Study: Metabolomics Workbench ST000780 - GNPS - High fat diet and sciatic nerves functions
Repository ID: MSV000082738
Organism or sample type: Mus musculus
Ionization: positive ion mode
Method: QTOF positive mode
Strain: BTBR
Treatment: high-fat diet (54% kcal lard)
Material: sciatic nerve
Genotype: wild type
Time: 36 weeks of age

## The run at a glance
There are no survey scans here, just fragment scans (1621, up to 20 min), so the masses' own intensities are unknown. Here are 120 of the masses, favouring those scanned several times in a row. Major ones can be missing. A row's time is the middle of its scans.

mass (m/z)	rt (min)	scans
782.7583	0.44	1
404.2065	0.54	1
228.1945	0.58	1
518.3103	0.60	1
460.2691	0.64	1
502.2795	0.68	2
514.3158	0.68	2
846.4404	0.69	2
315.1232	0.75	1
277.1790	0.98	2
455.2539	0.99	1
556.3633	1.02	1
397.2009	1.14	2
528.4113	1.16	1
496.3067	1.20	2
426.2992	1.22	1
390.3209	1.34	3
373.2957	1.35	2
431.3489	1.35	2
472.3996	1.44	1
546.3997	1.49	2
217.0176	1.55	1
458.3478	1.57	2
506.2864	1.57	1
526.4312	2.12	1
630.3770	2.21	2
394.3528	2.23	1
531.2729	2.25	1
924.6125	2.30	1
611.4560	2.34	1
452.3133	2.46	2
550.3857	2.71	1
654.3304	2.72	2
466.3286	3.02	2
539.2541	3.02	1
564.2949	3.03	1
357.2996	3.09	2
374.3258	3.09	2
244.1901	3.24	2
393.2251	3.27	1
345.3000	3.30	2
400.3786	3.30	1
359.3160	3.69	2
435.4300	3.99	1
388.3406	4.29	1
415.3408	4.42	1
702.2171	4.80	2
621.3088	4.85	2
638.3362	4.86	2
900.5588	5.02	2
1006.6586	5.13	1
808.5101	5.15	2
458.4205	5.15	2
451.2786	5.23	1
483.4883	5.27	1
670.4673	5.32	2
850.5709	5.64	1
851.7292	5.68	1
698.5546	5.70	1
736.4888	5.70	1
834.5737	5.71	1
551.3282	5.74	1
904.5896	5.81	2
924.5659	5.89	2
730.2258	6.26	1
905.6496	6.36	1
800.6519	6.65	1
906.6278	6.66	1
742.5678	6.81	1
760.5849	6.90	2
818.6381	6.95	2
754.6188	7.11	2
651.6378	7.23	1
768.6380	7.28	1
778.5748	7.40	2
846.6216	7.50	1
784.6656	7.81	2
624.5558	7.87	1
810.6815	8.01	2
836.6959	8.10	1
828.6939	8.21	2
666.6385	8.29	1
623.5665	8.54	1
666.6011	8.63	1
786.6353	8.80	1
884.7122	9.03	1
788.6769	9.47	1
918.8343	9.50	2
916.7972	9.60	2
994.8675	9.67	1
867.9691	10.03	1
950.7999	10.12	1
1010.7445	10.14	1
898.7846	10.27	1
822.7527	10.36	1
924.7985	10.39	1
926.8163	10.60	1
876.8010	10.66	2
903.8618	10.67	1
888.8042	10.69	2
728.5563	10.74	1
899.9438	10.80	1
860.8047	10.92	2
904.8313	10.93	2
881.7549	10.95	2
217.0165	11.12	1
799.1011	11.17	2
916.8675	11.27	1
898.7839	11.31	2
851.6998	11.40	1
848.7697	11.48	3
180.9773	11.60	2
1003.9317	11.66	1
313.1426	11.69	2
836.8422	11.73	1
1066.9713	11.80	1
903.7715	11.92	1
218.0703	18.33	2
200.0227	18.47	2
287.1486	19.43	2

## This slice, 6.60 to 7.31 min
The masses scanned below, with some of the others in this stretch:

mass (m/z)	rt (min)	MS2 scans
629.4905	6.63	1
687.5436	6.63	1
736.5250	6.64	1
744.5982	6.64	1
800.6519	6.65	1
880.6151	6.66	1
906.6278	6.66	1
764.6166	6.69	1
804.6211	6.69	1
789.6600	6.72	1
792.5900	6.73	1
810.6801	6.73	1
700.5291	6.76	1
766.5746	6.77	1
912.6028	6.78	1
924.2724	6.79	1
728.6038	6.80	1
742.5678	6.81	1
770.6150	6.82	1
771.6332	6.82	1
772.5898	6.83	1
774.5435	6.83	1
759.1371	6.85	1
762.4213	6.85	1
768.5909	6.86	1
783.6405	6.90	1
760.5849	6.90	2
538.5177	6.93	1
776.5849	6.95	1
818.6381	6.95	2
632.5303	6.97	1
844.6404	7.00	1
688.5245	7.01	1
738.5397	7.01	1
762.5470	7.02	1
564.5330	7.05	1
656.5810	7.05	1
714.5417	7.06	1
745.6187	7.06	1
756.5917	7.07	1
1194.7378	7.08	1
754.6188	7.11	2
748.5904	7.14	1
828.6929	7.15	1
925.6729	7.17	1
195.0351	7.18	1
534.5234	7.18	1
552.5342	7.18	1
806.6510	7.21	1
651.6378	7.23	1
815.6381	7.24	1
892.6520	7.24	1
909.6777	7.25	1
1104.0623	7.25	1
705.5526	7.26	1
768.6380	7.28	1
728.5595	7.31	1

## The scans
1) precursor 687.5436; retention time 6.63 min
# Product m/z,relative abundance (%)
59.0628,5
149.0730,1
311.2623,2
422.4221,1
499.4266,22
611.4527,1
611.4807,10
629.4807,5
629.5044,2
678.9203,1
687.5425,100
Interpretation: Formula candidates: C38H76N2O6P+, score 0.13.

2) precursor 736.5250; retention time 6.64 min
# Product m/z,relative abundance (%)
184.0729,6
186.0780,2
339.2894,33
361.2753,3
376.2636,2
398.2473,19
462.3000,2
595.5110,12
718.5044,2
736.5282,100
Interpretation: Tentative composition C42H75NO7P+. Class: Glycerophospholipids.
Fragment ions:
736.5282 C42H75NO7P+ precursor
595.5110 C40H67O3+
462.3000 C23H45NO6P+
361.2753 C23H37O3+
339.2894 C21H39O3+
184.0729 C5H15NO4P+

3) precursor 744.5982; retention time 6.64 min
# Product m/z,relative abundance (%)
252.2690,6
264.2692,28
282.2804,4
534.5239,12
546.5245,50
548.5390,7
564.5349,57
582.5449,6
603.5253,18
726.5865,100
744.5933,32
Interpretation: Tentatively the lipid HexCer 36:1;O3 (C42H81NO9, [M+H]+).
Fragment ions:
744.5933 C42H82NO9+ precursor
726.5865 C42H80NO8+ (H2O lost)
582.5449 C36H72NO4+
564.5349 C36H70NO3+
548.5390 C36H70NO2+
546.5245 C36H68NO2+
534.5239 C35H68NO2+
282.2804 C18H36NO+
264.2692 C18H34N+
252.2690 C17H34N+

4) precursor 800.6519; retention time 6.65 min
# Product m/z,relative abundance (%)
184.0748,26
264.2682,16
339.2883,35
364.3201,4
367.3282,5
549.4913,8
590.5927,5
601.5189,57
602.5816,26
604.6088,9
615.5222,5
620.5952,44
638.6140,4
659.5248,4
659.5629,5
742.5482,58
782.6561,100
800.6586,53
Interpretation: Tentative composition C46H91NO7P+. The call may need more than this one scan.
Fragment ions:
800.6586 C46H91NO7P+ precursor
620.5952 C40H78NO3+
549.4913 C35H65O4+
364.3201 C23H42NO2+
339.2883 C21H39O3+
264.2682 C18H34N+

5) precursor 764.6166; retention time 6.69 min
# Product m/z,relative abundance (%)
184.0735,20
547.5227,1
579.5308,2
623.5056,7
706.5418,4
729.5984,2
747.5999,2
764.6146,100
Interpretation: Tentatively the lipid PC O-34:0;O (C42H86NO8P, [M+H]+).
Fragment ions:
764.6146 C42H87NO8P+ precursor
706.5418 C38H77NO8P+ (C4H10 lost)
623.5056 C34H72O7P+
547.5227 C33H72O3P+
184.0735 C5H15NO4P+

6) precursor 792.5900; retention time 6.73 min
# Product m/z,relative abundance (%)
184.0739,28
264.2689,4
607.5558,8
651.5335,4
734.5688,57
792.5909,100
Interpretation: Tentative composition C46H83NO7P+.

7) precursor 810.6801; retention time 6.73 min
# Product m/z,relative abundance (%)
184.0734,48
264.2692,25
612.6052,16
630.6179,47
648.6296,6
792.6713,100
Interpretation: Neutral losses: H2O to 792.6713, C6H12O6 to 630.6179.

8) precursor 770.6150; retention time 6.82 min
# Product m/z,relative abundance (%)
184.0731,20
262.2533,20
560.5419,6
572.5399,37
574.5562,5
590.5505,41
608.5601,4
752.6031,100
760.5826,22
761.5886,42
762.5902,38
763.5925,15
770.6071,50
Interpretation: Neutral losses: H2O to 752.6031, C6H12O6 to 590.5505.

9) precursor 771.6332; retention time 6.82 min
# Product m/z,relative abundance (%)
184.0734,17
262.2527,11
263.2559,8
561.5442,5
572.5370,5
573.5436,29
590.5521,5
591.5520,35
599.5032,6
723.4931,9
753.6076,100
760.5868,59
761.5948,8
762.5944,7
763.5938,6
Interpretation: Tentatively the lipid SM 39:2;O2 (C44H87N2O6P, [M+H]+).
Fragment ions:
753.6076 C44H84NO6P+•
590.5521 C38H72NO3+
561.5442 C41H69+
262.2527 C18H32N+
184.0734 C5H15NO4P+

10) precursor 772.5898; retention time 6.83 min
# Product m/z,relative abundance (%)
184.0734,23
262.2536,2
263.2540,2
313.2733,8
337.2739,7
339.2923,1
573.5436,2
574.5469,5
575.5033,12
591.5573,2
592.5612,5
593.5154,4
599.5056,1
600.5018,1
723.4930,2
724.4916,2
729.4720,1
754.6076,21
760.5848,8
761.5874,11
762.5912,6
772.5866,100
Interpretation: Tentative composition C43H83NO8P+.
Fragment ions:
772.5866 C43H83NO8P+ precursor
593.5154 C37H69O5+
575.5033 C37H67O4+
337.2739 C21H37O3+
313.2733 C19H37O3+
262.2536 C18H32N+
184.0734 C5H15NO4P+

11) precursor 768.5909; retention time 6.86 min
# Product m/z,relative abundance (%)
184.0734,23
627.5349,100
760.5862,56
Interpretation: Likely formula C44H82NO7P ([M+H]+, ion C44H83NO7P+).
Fragment ions:
627.5349 C41H71O4+
184.0734 C5H15NO4P+

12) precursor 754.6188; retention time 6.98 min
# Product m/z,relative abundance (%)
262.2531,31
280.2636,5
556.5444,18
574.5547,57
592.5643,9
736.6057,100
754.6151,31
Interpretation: Tentatively the lipid HexCer 38:2;O2 (C44H83NO8, [M+H]+).
Fragment ions:
754.6151 C44H84NO8+ precursor
736.6057 C44H82NO7+ (H2O lost)
592.5643 C38H74NO3+
574.5547 C38H72NO2+
556.5444 C38H70NO+
280.2636 C18H34NO+
262.2531 C18H32N+

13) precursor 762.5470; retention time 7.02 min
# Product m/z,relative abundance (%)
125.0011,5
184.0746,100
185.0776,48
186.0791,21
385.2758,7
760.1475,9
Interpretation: Tentative composition C44H77NO7P+.
Fragment ions:
385.2758 C25H37O3+
184.0746 C5H15NO4P+
125.0011 C2H6O4P+

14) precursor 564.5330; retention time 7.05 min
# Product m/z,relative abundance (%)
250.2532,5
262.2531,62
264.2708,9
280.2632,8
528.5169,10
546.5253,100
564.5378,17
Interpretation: Tentatively the lipid Cer 36:2;O2 (C36H69NO3, [M+H]+).
Fragment ions:
564.5378 C36H70NO3+ precursor
546.5253 C36H68NO2+ (H2O lost)
528.5169 C36H66NO+ (2 H2O lost)
280.2632 C18H34NO+
264.2708 C18H34N+
262.2531 C18H32N+
250.2532 C17H32N+

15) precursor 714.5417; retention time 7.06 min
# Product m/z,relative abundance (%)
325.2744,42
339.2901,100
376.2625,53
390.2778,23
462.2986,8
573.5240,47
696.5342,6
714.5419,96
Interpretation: Tentative composition C40H77NO7P+.
Fragment ions:
714.5419 C40H77NO7P+ precursor
696.5342 C40H75NO6P+ (H2O lost)
573.5240 C38H69O3+
462.2986 C23H45NO6P+
339.2901 C21H39O3+
325.2744 C20H37O3+

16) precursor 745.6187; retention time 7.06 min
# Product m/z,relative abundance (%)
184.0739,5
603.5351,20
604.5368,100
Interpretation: Tentatively the lipid PE-Cer 40:1;O2 (C42H85N2O6P, [M+H]+).
Fragment ions:
184.0739 C5H15NO4P+

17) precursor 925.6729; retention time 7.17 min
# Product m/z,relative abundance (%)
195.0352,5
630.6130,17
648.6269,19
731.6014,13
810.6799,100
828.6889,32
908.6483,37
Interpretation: Ion formula C48H97N2O12S+; adduct and structure open.
Fragment ions:
908.6483 C48H94NO12S+ (NH3 lost)
828.6889 C48H94NO9+ (H3NO3S lost)
648.6269 C42H82NO3+

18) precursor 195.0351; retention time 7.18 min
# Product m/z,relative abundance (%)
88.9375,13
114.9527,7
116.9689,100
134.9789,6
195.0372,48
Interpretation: Reads as inorganic or metal-containing ion.

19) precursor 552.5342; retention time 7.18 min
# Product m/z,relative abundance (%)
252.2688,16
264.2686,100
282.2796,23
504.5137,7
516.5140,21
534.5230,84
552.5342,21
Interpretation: Fragments are those of a ceramide. Mass fits Cer 18:1;O2/17:0, C35H69NO3, as [M+H]+. Double-bond positions are not determined.
Fragment ions:
552.5342 C35H70NO3+ precursor
534.5230 C35H68NO2+ (H2O lost)
516.5140 C35H66NO+ (2 H2O lost)
504.5137 C34H66NO+ (CH4O2 lost)
282.2796 C18H36NO+
264.2686 C18H34N+
252.2688 C17H34N+

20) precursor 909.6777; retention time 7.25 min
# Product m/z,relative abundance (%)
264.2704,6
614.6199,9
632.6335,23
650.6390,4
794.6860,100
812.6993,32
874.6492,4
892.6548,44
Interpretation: Tentative composition C48H97N2O11S+.

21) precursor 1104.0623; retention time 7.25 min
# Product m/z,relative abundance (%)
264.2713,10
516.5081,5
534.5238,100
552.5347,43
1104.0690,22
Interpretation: Comes out with scan 19, and the two masses fit one molecule, C35H69NO3, as [M+H]+ there and [2M+H]+ here. So this ion is probably C70H139N2O6+.

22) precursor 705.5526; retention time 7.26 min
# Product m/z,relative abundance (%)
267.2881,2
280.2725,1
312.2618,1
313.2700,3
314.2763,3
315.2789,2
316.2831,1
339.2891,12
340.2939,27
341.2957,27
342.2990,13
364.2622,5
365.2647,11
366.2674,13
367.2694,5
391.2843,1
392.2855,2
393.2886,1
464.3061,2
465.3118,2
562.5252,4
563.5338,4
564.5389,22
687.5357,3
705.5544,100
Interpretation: Tentative composition C38H78N2O7P+.
Fragment ions:
705.5544 C38H78N2O7P+ precursor
564.5389 C36H70NO3+
465.3118 C22H46N2O6P+
393.2886 C19H42N2O4P+
342.2990 C20H40NO3+
339.2891 C21H39O3+
315.2789 C21H35N2+

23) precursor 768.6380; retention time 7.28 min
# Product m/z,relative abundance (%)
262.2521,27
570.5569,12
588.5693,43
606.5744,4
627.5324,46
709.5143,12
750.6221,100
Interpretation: Tentatively the lipid HexCer 39:2;O2 (C45H85NO8, [M+H]+).
Fragment ions:
750.6221 C45H84NO7+ (H2O lost)
588.5693 C39H74NO2+
262.2521 C18H32N+

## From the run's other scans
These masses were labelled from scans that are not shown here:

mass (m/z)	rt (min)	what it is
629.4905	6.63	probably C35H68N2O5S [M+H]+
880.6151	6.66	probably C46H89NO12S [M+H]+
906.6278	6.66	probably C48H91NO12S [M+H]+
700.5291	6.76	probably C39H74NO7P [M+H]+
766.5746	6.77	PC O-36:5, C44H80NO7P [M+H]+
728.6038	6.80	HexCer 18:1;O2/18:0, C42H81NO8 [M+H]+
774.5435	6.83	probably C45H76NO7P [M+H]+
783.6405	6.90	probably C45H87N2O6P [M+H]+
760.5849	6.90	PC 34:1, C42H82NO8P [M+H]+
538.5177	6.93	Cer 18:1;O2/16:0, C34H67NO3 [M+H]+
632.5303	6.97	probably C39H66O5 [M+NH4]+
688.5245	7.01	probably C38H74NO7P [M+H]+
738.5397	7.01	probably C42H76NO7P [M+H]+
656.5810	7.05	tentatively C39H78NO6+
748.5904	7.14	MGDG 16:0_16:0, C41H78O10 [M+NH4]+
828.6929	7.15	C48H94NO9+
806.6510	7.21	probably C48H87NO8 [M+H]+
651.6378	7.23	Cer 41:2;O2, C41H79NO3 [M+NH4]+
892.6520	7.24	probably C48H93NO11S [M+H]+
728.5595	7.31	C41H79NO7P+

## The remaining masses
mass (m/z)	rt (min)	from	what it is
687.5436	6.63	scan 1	not assigned
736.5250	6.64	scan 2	tentatively C42H75NO7P+
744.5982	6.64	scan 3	tentatively HexCer 36:1;O3, C42H81NO9 [M+H]+
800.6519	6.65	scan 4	tentatively C46H91NO7P+
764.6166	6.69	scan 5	tentatively PC O-34:0;O, C42H86NO8P [M+H]+
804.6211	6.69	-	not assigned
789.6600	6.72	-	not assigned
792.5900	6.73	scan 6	tentatively C46H83NO7P+
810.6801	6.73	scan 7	not assigned
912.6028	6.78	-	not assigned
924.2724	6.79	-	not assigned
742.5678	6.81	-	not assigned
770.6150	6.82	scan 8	not assigned
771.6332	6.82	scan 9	tentatively SM 39:2;O2, C44H87N2O6P [M+H]+
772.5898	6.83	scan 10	tentatively C43H83NO8P+
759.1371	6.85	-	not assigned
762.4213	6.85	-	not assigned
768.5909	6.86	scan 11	probably C44H82NO7P [M+H]+
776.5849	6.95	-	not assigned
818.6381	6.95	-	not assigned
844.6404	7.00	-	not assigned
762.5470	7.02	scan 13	tentatively C44H77NO7P+
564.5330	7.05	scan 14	tentatively Cer 36:2;O2, C36H69NO3 [M+H]+
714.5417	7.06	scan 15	tentatively C40H77NO7P+
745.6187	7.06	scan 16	tentatively PE-Cer 40:1;O2, C42H85N2O6P [M+H]+
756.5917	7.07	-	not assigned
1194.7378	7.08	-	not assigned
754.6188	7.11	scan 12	tentatively HexCer 38:2;O2, C44H83NO8 [M+H]+
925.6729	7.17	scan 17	C48H97N2O12S+
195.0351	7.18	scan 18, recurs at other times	probably an inorganic or metal-containing ion (perhaps background, or a peak's tail)
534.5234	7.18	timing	probably [M+H-H2O]+ of the molecule that gives 552.5342 (Cer 18:1;O2/17:0)
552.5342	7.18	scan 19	Cer 18:1;O2/17:0, C35H69NO3 [M+H]+
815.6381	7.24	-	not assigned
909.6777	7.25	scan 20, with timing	probably [M+NH4]+ of the molecule that gives 892.6520 (C48H93NO11S)
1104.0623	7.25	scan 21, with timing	probably [2M+H]+ of the molecule that gives 552.5342 (Cer 18:1;O2/17:0)
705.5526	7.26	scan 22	tentatively C38H78N2O7P+
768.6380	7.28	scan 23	tentatively HexCer 39:2;O2, C45H85NO8 [M+H]+

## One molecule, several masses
- At 7.18 min, 3 masses probably come from one molecule, Cer 18:1;O2/17:0 (C35H69NO3): 552.5342 [M+H]+, 534.5234 [M+H-H2O]+ and 1104.0623 [2M+H]+.
- At 7.24 min, 2 masses probably come from one molecule, C48H93NO11S: 892.6520 [M+H]+ and 909.6777 [M+NH4]+.